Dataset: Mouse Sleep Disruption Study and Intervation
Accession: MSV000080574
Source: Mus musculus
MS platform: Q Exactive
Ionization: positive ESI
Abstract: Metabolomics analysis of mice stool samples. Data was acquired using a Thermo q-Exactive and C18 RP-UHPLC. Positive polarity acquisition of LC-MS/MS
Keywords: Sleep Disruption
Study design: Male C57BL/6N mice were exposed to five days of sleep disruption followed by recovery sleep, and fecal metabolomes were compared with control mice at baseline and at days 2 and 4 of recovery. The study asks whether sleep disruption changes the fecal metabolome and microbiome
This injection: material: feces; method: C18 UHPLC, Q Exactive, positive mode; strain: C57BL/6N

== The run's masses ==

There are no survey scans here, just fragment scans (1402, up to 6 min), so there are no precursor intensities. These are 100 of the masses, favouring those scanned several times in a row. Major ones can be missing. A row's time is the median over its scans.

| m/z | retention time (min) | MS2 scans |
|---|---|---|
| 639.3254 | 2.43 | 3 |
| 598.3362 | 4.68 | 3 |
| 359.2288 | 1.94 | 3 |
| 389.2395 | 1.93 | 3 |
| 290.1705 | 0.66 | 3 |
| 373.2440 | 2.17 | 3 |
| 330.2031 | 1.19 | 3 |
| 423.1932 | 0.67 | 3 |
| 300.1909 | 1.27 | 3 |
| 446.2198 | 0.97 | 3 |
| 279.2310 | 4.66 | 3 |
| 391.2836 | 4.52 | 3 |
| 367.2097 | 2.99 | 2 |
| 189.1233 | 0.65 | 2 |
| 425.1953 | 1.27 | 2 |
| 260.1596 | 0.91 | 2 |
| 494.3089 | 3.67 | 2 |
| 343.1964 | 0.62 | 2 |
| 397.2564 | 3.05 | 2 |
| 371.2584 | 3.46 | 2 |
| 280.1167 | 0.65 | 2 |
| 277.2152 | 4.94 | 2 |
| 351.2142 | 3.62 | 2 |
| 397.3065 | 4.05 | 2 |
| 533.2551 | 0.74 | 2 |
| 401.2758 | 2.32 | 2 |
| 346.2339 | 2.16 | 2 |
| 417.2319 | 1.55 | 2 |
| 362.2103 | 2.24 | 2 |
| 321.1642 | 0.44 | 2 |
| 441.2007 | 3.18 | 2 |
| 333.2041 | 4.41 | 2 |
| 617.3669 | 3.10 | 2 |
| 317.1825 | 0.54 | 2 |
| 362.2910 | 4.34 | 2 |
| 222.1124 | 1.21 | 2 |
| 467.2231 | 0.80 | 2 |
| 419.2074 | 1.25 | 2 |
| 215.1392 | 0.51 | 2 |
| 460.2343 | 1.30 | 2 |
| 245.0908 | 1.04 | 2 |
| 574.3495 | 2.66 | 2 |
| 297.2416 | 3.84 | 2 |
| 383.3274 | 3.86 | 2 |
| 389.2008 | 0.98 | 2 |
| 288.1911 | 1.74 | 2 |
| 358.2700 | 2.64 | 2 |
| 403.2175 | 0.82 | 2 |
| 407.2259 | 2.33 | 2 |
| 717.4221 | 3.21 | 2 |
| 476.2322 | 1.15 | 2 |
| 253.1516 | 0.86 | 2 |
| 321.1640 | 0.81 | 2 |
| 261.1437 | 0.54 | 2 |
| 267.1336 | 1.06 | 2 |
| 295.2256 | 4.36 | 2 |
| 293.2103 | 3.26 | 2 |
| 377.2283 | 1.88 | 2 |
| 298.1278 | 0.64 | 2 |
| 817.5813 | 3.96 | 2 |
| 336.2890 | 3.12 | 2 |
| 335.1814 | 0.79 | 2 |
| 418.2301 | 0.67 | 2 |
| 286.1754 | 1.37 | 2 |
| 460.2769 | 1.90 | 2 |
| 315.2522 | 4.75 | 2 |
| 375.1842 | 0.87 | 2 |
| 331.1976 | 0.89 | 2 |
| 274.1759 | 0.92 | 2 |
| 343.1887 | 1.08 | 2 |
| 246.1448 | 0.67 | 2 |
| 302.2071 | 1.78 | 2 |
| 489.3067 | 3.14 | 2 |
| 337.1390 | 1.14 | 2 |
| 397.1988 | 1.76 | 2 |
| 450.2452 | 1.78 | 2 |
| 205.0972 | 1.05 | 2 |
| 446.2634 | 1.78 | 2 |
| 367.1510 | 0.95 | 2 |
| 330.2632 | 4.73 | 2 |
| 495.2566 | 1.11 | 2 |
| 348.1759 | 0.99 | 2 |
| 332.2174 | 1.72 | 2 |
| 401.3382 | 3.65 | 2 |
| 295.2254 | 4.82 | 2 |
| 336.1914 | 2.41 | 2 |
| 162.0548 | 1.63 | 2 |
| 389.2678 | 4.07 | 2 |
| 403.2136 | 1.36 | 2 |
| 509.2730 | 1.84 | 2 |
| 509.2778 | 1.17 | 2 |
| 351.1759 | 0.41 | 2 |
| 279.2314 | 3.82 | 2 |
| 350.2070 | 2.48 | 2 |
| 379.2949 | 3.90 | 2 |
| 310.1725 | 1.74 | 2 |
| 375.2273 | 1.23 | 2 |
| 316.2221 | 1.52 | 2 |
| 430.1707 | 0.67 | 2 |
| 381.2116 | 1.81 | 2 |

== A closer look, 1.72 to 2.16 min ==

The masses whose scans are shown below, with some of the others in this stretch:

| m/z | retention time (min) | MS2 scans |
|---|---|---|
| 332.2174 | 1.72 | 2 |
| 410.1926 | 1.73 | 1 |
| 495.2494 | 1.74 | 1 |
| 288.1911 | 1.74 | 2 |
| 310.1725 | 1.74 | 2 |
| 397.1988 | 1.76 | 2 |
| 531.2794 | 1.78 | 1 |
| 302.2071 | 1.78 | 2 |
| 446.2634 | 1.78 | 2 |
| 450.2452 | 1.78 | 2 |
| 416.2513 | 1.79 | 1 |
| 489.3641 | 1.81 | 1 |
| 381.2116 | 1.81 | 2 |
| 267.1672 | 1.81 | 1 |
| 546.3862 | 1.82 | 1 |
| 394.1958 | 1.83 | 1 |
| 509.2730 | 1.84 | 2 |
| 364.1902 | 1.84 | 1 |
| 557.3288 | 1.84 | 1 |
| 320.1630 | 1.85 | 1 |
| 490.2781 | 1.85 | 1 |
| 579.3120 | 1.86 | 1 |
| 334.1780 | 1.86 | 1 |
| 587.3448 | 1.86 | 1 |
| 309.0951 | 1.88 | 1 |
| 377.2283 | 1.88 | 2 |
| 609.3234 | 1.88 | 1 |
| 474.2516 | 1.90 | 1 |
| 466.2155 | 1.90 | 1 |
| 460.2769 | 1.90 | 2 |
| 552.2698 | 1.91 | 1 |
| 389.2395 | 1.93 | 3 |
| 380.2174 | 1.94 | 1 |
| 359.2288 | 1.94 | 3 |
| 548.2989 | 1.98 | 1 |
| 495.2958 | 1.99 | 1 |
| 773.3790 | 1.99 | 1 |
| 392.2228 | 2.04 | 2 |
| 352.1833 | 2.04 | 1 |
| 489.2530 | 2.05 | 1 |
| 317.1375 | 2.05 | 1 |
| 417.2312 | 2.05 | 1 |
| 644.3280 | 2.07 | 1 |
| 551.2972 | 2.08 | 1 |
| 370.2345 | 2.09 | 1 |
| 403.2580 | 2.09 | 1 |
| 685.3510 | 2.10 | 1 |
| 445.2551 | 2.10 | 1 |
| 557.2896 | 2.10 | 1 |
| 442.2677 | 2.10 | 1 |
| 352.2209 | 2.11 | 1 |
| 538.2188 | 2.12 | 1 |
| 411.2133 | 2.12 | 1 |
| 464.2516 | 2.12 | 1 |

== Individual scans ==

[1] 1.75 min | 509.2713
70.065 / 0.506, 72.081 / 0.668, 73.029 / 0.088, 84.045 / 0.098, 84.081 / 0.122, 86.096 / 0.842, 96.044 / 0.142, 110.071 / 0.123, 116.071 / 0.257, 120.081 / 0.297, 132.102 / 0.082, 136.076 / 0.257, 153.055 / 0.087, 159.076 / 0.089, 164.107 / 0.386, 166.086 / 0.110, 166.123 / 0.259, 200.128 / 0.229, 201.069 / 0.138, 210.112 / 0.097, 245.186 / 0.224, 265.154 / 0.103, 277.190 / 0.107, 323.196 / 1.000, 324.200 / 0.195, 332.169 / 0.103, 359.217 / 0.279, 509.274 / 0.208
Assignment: Fragments with one fitting formula: 116.071 C5H10NO2+, 86.096 C5H12N+, 84.081 C5H10N+, 84.045 C4H6NO+, 73.029 C3H5O2+, 72.081 C4H10N+, 70.065 C4H8N+. Possible markers: 86.096 (leucine or isoleucine immonium), 70.065 (proline immonium).

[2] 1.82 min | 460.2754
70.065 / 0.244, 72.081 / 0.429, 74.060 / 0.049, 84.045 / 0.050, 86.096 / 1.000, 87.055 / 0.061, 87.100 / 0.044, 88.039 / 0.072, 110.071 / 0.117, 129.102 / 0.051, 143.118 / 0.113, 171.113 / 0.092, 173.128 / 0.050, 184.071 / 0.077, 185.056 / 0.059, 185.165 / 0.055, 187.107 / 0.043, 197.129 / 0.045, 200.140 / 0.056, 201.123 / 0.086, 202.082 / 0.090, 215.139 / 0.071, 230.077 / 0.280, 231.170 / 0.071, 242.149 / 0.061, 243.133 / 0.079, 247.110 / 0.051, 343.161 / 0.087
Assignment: Best ion formula, uncertain: C20H38N5O7+. (p = 0.53).
Assigned peaks: 70.065 = C4H8N+ | 72.081 = C4H10N+ | 74.060 = C3H8NO+ | 84.045 = C4H6NO+ | 86.096 = C5H12N+ | 87.055 = C3H7N2O+ | 88.039 = C3H6NO2+ | 110.071 = C5H8N3+ | 129.102 = C6H13N2O+ | 143.118 = C7H15N2O+ | 171.113 = C8H15N2O2+ | 173.128 = C8H17N2O2+ | 184.071 = C7H10N3O3+ | 185.056 = C7H9N2O4+ | 185.165 = C10H21N2O+ | 187.107 = C8H15N2O3+ | 197.129 = C10H17N2O2+ | 200.140 = C9H18N3O2+ | 201.123 = C9H17N2O3+ | 202.082 = C7H12N3O4+ | 215.139 = C10H19N2O3+ | 230.077 = C8H12N3O5+ | 231.170 = C11H23N2O3+ | 242.149 = C11H20N3O3+ | 243.133 = C11H19N2O4+ | 343.161 = C14H23N4O6+

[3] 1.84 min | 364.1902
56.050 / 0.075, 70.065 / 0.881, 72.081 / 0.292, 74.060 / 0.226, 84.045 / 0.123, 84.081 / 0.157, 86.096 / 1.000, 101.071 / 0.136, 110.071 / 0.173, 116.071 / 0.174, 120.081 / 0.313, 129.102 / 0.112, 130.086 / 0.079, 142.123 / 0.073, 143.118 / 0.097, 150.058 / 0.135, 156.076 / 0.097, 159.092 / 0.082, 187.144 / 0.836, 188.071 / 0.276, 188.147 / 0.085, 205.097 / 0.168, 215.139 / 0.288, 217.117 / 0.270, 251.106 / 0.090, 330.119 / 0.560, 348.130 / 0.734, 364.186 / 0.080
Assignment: Tentatively Ile-Met-Thr, CCC(C)C(N)C(=O)NC(CCSC)C(=O)NC(C(=O)O)C(C)O or a related isomer (C15H29N3O5S, [M+H]+). (p = 0.51).
Assigned peaks: 56.050 = C3H6N+ | 70.065 = C4H8N+ | 72.081 = C4H10N+ | 74.060 = C3H8NO+ | 84.045 = C4H6NO+ | 84.081 = C5H10N+ | 86.096 = C5H12N+ | 101.071 = C4H9N2O+ | 110.071 = C5H8N3+ | 116.071 = C5H10NO2+ | 129.102 = C6H13N2O+ | 130.086 = C6H12NO2+ | 142.123 = C8H16NO+ | 143.118 = C7H15N2O+ | 150.058 = C5H12NO2S+ | 156.076 = C6H10N3O2+ | 159.092 = C10H11N2+ | 187.144 = C9H19N2O2+ | 188.071 = C11H10NO2+ | 215.139 = C10H19N2O3+ | 217.117 = C9H17N2O4+ | 251.106 = C9H19N2O4S+ | 364.186 = precursor

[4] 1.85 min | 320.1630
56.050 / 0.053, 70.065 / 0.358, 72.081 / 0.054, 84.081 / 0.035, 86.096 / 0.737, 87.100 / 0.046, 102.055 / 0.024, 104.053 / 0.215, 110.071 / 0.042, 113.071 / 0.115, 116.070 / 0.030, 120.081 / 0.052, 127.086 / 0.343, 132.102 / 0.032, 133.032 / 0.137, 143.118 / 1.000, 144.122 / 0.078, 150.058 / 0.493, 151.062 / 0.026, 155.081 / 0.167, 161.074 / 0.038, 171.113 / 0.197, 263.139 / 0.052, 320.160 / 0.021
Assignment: Best ion formula, uncertain: C16H22N3O4+. (p = 0.72).
Ranked candidates for C16H21N3O4 [M+H]+: 0.13 Pro-Gly-Phe, O=C(CNC(=O)C1CCCN1)NC(Cc1ccccc1)C(=O)O | 0.08 Phe-Pro-Gly, NC(Cc1ccccc1)C(=O)N1CCCC1C(=O)NCC(=O)O | 0.06 Gly-Pro-Phe, NCC(=O)N1CCCC1C(=O)NC(Cc1ccccc1)C(=O)O | 0.73 something else
Assigned peaks: 56.050 = C3H6N+ | 70.065 = C4H8N+ | 72.081 = C4H10N+ | 86.096 = C5H12N+ | 110.071 = C5H8N3+ | 113.071 = C5H9N2O+ | 127.086 = C6H11N2O+ | 143.118 = C7H15N2O+ | 155.081 = C7H11N2O2+ | 171.113 = C8H15N2O2+ | 263.139 = C14H19N2O3+ (loss of C2H3NO) | 320.160 = precursor

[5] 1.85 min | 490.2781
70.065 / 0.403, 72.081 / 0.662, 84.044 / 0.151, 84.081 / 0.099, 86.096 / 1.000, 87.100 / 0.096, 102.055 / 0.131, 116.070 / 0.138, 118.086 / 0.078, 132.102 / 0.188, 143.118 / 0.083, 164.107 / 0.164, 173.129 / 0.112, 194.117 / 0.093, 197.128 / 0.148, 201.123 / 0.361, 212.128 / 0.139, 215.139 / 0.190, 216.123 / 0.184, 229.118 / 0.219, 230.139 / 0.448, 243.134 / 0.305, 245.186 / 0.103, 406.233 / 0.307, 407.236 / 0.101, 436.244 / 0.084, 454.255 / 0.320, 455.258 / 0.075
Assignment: Best ion formula, uncertain: C22H40N3O9+. This scan alone may not settle the call. (p = 0.60).
Assigned peaks: 70.065 = C4H8N+ | 72.081 = C4H10N+ | 84.044 = C4H6NO+ | 84.081 = C5H10N+ | 86.096 = C5H12N+ | 102.055 = C4H8NO2+ | 116.070 = C5H10NO2+ | 118.086 = C5H12NO2+ | 132.102 = C6H14NO2+ | 143.118 = C7H15N2O+ | 164.107 = C10H14NO+ | 173.129 = C8H17N2O2+ | 194.117 = C11H16NO2+ | 197.128 = C10H17N2O2+ | 201.123 = C9H17N2O3+ | 212.128 = C11H18NO3+ | 215.139 = C10H19N2O3+ | 216.123 = C10H18NO4+ | 229.118 = C10H17N2O4+ | 230.139 = C11H20NO4+ | 243.134 = C11H19N2O4+ | 245.186 = C12H25N2O3+ | 406.233 = C21H32N3O5+ | 436.244 = C22H34N3O6+ (loss of 3 H2O) | 454.255 = C22H36N3O7+ (loss of 2 H2O)

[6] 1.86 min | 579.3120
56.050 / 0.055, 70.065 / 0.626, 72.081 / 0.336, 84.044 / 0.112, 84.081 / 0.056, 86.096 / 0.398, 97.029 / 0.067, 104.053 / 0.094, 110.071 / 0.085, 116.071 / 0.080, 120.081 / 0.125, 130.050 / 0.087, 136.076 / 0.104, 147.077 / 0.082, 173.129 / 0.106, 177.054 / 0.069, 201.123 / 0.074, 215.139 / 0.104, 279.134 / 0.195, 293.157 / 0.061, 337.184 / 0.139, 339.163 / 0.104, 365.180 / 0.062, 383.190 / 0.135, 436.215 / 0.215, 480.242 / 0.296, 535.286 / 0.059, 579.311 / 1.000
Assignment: Best ion formula, uncertain: C30H44N4NaO6+. Another ion of the same compound would help confirm this. (p = 0.65).
Assigned peaks: 56.050 = C3H6N+ | 70.065 = C4H8N+ | 72.081 = C4H10N+ | 84.044 = C4H6NO+ | 84.081 = C5H10N+ | 86.096 = C5H12N+ | 97.029 = C5H5O2+ | 110.071 = C5H8N3+ | 116.071 = C5H10NO2+ | 130.050 = C5H8NO3+ | 136.076 = C8H10NO+ | 173.129 = C8H17N2O2+ | 177.054 = C10H9O3+ | 201.123 = C9H17N2O3+ | 215.139 = C10H19N2O3+ | 293.157 = C12H22N4NaO3+ | 337.184 = C14H26N4NaO4+ | 339.163 = C13H24N4NaO5+ | 535.286 = C28H40N4NaO5+ (loss of C2H4O) | 579.311 = precursor

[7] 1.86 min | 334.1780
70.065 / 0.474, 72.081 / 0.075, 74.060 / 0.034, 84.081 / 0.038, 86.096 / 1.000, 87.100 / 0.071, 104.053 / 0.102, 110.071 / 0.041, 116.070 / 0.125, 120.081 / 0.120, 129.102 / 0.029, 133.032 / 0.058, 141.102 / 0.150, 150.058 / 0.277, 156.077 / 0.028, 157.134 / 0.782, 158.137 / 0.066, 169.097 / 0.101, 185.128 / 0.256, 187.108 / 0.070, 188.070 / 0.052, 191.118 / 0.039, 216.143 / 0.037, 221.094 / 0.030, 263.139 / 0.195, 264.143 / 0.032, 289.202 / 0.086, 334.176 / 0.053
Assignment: Best ion formula, uncertain: C17H24N3O4+. (p = 0.64).
Assigned peaks: 70.065 = C4H8N+ | 72.081 = C4H10N+ | 86.096 = C5H12N+ | 110.071 = C5H8N3+ | 116.070 = C5H10NO2+ | 141.102 = C7H13N2O+ | 157.134 = C8H17N2O+ | 169.097 = C8H13N2O2+ | 185.128 = C9H17N2O2+ | 187.108 = C8H15N2O3+ | 188.070 = C11H10NO2+ | 263.139 = C14H19N2O3+ (loss of C3H5NO) | 334.176 = precursor

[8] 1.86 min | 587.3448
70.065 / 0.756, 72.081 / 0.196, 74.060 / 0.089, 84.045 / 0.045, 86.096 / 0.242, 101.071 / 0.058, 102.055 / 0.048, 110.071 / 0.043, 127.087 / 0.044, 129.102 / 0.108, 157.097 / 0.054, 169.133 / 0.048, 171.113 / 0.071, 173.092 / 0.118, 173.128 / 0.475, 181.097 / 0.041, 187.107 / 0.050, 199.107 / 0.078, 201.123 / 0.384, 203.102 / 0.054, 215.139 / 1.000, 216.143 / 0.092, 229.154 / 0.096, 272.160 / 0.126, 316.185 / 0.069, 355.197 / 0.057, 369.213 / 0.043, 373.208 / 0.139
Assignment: Fragments with one fitting formula: 101.071 C4H9N2O+, 86.096 C5H12N+, 74.060 C3H8NO+, 72.081 C4H10N+, 70.065 C4H8N+. Possible markers: 86.096 (leucine or isoleucine immonium), 70.065 (proline immonium).

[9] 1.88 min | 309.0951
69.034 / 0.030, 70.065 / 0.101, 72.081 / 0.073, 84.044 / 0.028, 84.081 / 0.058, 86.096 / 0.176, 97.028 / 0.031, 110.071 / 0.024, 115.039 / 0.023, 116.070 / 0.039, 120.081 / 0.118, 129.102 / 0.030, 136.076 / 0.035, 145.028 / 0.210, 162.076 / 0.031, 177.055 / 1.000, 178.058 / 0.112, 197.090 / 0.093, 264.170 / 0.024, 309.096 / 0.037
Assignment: Losses from the precursor: C5H8O4 to 177.055. Fragments with one fitting formula: 86.096 C5H12N+, 84.081 C5H10N+, 72.081 C4H10N+, 70.065 C4H8N+. Possible markers: 86.096 (leucine or isoleucine immonium).

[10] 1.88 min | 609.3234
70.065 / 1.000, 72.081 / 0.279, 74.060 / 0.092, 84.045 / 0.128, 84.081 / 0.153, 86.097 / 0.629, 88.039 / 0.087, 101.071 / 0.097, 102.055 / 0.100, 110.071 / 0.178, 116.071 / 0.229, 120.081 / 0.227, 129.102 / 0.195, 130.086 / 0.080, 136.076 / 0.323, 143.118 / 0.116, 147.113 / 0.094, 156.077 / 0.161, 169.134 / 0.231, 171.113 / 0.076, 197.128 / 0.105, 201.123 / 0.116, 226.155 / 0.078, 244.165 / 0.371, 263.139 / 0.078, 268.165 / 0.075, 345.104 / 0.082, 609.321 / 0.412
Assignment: Fragments with one fitting formula: 147.113 C6H15N2O2+, 143.118 C7H15N2O+, 116.071 C5H10NO2+, 102.055 C4H8NO2+, 101.071 C4H9N2O+, 88.039 C3H6NO2+, 86.097 C5H12N+, 84.081 C5H10N+, 84.045 C4H6NO+, 74.060 C3H8NO+, 72.081 C4H10N+, 70.065 C4H8N+. Possible markers: 86.097 (leucine or isoleucine immonium), 84.081 (lysine or pipecolate immonium), 70.065 (proline immonium).

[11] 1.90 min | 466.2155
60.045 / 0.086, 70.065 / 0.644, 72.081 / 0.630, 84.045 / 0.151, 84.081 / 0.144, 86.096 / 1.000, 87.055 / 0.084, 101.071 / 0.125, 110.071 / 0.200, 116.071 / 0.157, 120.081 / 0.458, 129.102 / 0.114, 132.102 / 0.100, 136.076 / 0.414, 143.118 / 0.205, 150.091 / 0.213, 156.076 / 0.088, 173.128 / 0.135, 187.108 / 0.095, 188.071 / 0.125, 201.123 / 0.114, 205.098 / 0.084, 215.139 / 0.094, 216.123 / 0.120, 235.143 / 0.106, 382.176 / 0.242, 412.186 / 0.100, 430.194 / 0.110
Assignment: Best ion formula, uncertain: C20H33N3NaO8+. Another ion of the same compound would help confirm this. (p = 0.83).
Assigned peaks: 60.045 = C2H6NO+ | 70.065 = C4H8N+ | 72.081 = C4H10N+ | 84.045 = C4H6NO+ | 84.081 = C5H10N+ | 86.096 = C5H12N+ | 87.055 = C3H7N2O+ | 101.071 = C4H9N2O+ | 110.071 = C5H8N3+ | 116.071 = C5H10NO2+ | 129.102 = C6H13N2O+ | 132.102 = C6H14NO2+ | 136.076 = C8H10NO+ | 143.118 = C7H15N2O+ | 150.091 = C9H12NO+ | 156.076 = C6H10N3O2+ | 173.128 = C8H17N2O2+ | 188.071 = C11H10NO2+ | 201.123 = C9H17N2O3+ | 216.123 = C10H18NO4+ | 235.143 = C13H19N2O2+

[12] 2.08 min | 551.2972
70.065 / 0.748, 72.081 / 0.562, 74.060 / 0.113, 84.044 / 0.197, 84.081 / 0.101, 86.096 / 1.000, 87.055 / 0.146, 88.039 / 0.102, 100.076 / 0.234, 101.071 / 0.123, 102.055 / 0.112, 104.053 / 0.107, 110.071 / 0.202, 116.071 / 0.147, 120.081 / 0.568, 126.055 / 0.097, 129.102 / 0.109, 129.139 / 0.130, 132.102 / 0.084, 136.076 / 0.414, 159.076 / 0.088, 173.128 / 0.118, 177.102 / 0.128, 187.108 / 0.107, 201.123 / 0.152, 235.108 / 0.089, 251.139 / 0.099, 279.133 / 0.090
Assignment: Fragments with one fitting formula: 129.139 C7H17N2+, 116.071 C5H10NO2+, 102.055 C4H8NO2+, 101.071 C4H9N2O+, 88.039 C3H6NO2+, 87.055 C3H7N2O+, 86.096 C5H12N+, 84.081 C5H10N+, 84.044 C4H6NO+, 74.060 C3H8NO+, 72.081 C4H10N+, 70.065 C4H8N+. Possible markers: 86.096 (leucine or isoleucine immonium), 84.044 (glutamate or glutamine fragment), 70.065 (proline immonium).

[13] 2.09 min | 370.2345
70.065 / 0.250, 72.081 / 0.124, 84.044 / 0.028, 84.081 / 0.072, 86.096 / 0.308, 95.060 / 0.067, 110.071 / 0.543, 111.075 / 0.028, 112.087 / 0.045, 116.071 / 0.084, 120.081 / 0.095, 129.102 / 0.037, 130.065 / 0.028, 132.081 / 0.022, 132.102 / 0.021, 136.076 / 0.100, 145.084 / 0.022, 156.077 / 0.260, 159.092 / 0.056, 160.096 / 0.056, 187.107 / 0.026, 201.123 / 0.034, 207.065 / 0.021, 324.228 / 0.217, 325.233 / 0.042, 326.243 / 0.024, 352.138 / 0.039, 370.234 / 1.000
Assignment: Fragments with one fitting formula: 130.065 C9H8N+, 116.071 C5H10NO2+, 95.060 C5H7N2+, 86.096 C5H12N+, 84.081 C5H10N+, 84.044 C4H6NO+, 72.081 C4H10N+, 70.065 C4H8N+. Possible markers: 86.096 (leucine or isoleucine immonium), 70.065 (proline immonium). Candidate ion formulas, none certain: C18H32N3O5+ 0.42.

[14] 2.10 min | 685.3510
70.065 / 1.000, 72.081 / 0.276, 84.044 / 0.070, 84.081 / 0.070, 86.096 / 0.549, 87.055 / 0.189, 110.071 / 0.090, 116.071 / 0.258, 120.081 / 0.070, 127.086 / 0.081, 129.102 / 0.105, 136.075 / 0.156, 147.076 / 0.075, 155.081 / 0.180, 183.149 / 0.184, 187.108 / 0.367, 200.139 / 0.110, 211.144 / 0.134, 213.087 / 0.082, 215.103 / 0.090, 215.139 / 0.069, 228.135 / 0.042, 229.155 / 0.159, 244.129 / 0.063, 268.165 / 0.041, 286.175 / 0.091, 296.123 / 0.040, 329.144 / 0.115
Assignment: Best ion formula, uncertain: C29H49N8O11+. Another ion of the same compound would help confirm this. (p = 0.89).
Assigned peaks: 70.065 = C4H8N+ | 72.081 = C4H10N+ | 84.044 = C4H6NO+ | 84.081 = C5H10N+ | 86.096 = C5H12N+ | 87.055 = C3H7N2O+ | 110.071 = C5H8N3+ | 116.071 = C5H10NO2+ | 127.086 = C6H11N2O+ | 129.102 = C6H13N2O+ | 136.075 = C8H10NO+ | 147.076 = C5H11N2O3+ | 155.081 = C7H11N2O2+ | 183.149 = C10H19N2O+ | 187.108 = C8H15N2O3+ | 200.139 = C9H18N3O2+ | 211.144 = C11H19N2O2+ | 215.139 = C10H19N2O3+ | 228.135 = C10H18N3O3+ | 229.155 = C11H21N2O3+ | 268.165 = C13H22N3O3+ | 286.175 = C13H24N3O4+ | 296.123 = C13H18N3O5+

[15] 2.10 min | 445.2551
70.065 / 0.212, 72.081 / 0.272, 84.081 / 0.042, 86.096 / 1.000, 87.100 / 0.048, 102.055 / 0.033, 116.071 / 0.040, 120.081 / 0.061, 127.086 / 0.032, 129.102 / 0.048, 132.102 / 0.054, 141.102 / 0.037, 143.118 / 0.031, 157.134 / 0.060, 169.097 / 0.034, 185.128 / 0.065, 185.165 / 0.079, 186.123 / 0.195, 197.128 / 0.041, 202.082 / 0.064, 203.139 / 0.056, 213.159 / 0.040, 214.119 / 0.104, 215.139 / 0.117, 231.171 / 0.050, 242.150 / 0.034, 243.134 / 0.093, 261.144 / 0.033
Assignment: Fragments with one fitting formula: 86.096 C5H12N+, 72.081 C4H10N+, 70.065 C4H8N+. Possible markers: 86.096 (leucine or isoleucine immonium), 70.065 (proline immonium).

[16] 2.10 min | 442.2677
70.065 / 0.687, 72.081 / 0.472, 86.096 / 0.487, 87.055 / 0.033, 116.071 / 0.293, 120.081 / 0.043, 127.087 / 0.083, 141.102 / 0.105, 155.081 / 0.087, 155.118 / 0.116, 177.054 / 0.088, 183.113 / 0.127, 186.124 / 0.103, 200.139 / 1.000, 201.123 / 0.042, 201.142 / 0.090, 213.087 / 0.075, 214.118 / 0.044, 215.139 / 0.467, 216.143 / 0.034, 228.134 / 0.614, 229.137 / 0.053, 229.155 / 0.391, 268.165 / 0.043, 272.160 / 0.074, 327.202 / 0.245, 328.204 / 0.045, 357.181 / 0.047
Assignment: Ion C20H36N5O6+, likely [M+H]+ of C20H35N5O6; structure open. (p = 0.90).
Ranked candidates for C20H35N5O6 [M+H]+: 0.10 CCC(C)C(NC(=O)C(N)CC(N)=O)C(=O)NC(C(=O)N1CCCC1C(=O)O)C(C)C (in silico) | 0.03 CC(C)CC(NC(=O)C(N)CC(N)=O)C(=O)NC(C(=O)N1CCCC1C(=O)O)C(C)C (in silico) | 0.87 something else
Assigned peaks: 70.065 = C4H8N+ | 72.081 = C4H10N+ | 86.096 = C5H12N+ | 116.071 = C5H10NO2+ | 127.087 = C6H11N2O+ | 141.102 = C7H13N2O+ | 155.081 = C7H11N2O2+ | 155.118 = C8H15N2O+ | 177.054 = C10H9O3+ | 183.113 = C9H15N2O2+ | 186.124 = C8H16N3O2+ | 200.139 = C9H18N3O2+ | 201.123 = C9H17N2O3+ | 213.087 = C9H13N2O4+ | 214.118 = C9H16N3O3+ | 215.139 = C10H19N2O3+ | 228.134 = C10H18N3O3+ | 229.155 = C11H21N2O3+ | 268.165 = C13H22N3O3+ | 272.160 = C12H22N3O4+ | 327.202 = C15H27N4O4+

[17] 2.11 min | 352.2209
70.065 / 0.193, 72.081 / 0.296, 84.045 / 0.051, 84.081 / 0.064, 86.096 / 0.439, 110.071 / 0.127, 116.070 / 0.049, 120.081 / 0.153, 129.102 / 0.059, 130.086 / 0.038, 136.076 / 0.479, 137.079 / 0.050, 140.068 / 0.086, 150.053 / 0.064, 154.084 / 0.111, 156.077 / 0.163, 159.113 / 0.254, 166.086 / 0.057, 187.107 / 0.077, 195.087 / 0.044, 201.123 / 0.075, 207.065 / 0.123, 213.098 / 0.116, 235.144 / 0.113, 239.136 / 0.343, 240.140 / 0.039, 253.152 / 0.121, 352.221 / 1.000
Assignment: Ion C16H31N3NaO4+, likely [M+Na]+ of C16H31N3O4; structure open. This scan alone may not settle the call. (p = 0.87).
Assigned peaks: 70.065 = C4H8N+ | 72.081 = C4H10N+ | 84.045 = C4H6NO+ | 84.081 = C5H10N+ | 86.096 = C5H12N+ | 110.071 = C5H8N3+ | 116.070 = C5H10NO2+ | 129.102 = C6H13N2O+ | 130.086 = C6H12NO2+ | 136.076 = C8H10NO+ | 140.068 = C5H11NNaO2+ | 150.053 = C6H9NNaO2+ | 154.084 = C6H13NNaO2+ | 156.077 = C6H10N3O2+ | 159.113 = C7H15N2O2+ | 166.086 = C9H12NO2+ | 187.107 = C8H15N2O3+ | 201.123 = C9H17N2O3+ | 235.144 = C13H19N2O2+ | 239.136 = C10H20N2NaO3+ | 253.152 = C11H22N2NaO3+ (loss of C5H9NO) | 352.221 = precursor

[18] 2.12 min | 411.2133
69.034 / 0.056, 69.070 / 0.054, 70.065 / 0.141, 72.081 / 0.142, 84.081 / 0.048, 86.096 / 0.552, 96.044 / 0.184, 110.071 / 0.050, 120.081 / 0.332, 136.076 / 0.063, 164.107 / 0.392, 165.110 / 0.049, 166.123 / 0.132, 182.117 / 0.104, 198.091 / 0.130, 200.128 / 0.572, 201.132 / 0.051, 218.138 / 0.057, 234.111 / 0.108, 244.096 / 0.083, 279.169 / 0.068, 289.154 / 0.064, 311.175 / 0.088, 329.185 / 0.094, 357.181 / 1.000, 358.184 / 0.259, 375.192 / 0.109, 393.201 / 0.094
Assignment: Ion C20H31N2O7+, likely [M+H]+ of C20H30N2O7; structure open. This scan alone may not settle the call. (p = 0.72).
Assigned peaks: 69.034 = C4H5O+ | 69.070 = C5H9+ | 70.065 = C4H8N+ | 72.081 = C4H10N+ | 84.081 = C5H10N+ | 86.096 = C5H12N+ | 96.044 = C5H6NO+ | 136.076 = C8H10NO+ | 164.107 = C10H14NO+ | 166.123 = C10H16NO+ | 182.117 = C10H16NO2+ | 198.091 = C13H12NO+ | 200.128 = C10H18NO3+ | 218.138 = C10H20NO4+ | 234.111 = C13H16NO3+ | 279.169 = C15H23N2O3+ | 289.154 = C16H21N2O3+ | 311.175 = C19H23N2O2+ | 329.185 = C19H25N2O3+ | 357.181 = C20H25N2O4+ (loss of 3 H2O) | 375.192 = C20H27N2O5+ (loss of 2 H2O) | 393.201 = C20H29N2O6+ (loss of H2O)

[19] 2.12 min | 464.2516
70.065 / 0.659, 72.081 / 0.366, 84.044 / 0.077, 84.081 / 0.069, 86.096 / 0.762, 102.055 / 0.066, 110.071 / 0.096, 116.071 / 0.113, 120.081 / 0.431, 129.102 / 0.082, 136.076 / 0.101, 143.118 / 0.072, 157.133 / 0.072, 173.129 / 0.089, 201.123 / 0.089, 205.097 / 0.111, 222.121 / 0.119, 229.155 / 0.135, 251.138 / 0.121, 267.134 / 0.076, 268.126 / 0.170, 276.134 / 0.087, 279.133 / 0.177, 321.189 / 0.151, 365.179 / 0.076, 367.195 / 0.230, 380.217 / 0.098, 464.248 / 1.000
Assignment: Comes out with scan 16, and together they fit one molecule, C20H35N5O6, as [M+H]+ there and [M+Na]+ here. From this scan alone: Fragments with one fitting formula: 116.071 C5H10NO2+, 102.055 C4H8NO2+, 86.096 C5H12N+, 84.081 C5H10N+, 84.044 C4H6NO+, 72.081 C4H10N+, 70.065 C4H8N+. Possible markers: 86.096 (leucine or isoleucine immonium), 70.065 (proline immonium).

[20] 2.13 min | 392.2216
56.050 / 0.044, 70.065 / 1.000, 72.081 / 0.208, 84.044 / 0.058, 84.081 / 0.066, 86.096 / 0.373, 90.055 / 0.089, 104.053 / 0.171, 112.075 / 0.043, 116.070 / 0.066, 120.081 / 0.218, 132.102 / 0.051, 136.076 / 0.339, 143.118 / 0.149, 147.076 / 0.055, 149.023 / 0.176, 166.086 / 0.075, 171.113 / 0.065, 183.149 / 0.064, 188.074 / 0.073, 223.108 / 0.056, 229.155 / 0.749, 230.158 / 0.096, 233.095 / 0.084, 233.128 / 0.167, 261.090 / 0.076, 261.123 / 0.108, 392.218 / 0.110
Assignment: Fragments with one fitting formula: 147.076 C5H11N2O3+, 116.070 C5H10NO2+, 90.055 C3H8NO2+, 86.096 C5H12N+, 84.081 C5H10N+, 84.044 C4H6NO+, 72.081 C4H10N+, 70.065 C4H8N+. Possible markers: 86.096 (leucine or isoleucine immonium), 70.065 (proline immonium). Candidate ion formulas, none certain: C17H34N3O5S+ 0.09.

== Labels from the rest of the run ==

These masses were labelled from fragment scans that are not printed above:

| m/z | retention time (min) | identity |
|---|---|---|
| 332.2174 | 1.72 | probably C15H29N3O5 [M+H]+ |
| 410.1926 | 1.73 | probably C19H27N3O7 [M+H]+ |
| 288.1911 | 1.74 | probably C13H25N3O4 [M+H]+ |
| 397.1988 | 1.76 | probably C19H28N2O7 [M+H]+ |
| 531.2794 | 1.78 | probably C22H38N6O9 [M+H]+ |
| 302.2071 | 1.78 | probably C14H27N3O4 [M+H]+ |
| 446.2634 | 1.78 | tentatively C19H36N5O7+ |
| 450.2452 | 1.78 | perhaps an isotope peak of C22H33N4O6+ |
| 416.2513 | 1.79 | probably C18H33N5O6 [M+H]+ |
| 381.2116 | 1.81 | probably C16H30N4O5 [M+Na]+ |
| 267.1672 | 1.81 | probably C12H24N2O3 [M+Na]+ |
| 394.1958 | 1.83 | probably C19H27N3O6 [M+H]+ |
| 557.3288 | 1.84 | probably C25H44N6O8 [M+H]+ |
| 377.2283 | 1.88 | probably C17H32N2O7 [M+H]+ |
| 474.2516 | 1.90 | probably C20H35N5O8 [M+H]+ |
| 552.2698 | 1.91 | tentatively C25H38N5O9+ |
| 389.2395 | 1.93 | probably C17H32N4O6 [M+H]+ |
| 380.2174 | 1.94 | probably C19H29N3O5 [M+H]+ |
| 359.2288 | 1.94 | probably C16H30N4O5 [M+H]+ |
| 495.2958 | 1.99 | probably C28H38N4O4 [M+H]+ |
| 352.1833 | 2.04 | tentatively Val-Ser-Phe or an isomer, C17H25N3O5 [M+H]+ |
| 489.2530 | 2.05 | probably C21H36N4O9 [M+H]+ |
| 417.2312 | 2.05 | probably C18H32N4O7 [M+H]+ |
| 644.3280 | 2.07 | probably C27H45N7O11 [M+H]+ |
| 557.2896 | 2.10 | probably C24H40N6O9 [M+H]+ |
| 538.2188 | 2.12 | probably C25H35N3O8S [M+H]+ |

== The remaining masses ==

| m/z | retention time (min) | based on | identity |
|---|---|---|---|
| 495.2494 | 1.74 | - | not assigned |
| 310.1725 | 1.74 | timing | probably [M+Na]+ of the molecule that gives 288.1911 (C13H25N3O4) |
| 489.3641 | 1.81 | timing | probably [2M+H]+ of the molecule that gives 267.1672 (C12H24N2O3) |
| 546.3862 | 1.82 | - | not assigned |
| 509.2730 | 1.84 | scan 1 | not assigned |
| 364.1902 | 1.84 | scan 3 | tentatively Ile-Met-Thr or an isomer, C15H29N3O5S [M+H]+ |
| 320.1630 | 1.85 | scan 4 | tentatively C16H22N3O4+ |
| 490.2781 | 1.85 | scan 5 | tentatively C22H40N3O9+ |
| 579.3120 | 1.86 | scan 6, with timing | tentatively C30H44N4NaO6+, though it may just be [M+Na]+ of the molecule that gives 557.3288 (C25H44N6O8) |
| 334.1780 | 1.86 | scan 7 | tentatively C17H24N3O4+ |
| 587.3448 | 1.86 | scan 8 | not assigned |
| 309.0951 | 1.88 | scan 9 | not assigned |
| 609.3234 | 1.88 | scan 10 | not assigned |
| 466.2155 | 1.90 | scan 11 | tentatively C20H33N3NaO8+ |
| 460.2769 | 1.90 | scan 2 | tentatively C20H38N5O7+ |
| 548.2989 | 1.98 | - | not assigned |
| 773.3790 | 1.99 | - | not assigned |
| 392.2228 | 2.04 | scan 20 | not assigned |
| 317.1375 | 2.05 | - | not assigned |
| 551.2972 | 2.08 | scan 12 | not assigned |
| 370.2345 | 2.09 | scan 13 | not assigned |
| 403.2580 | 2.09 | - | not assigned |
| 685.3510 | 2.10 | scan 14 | tentatively C29H49N8O11+ |
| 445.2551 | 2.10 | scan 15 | not assigned |
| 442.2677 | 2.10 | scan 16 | probably C20H35N5O6 [M+H]+ |
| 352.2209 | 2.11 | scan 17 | probably C16H31N3O4 [M+Na]+ |
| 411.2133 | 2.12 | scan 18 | probably C20H30N2O7 [M+H]+ |
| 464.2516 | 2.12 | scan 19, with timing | probably [M+Na]+ of the molecule that gives 442.2677 (C20H35N5O6) |

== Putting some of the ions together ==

- At 1.74 min, 2 masses probably come from one molecule, C13H25N3O4: 288.1911 [M+H]+ and 310.1725 [M+Na]+.
- At 1.81 min, 2 masses probably come from one molecule, C12H24N2O3: 267.1672 [M+Na]+ and 489.3641 [2M+H]+.
- At 2.10 min, 2 masses probably come from one molecule, C20H35N5O6: 442.2677 [M+H]+ and 464.2516 [M+Na]+.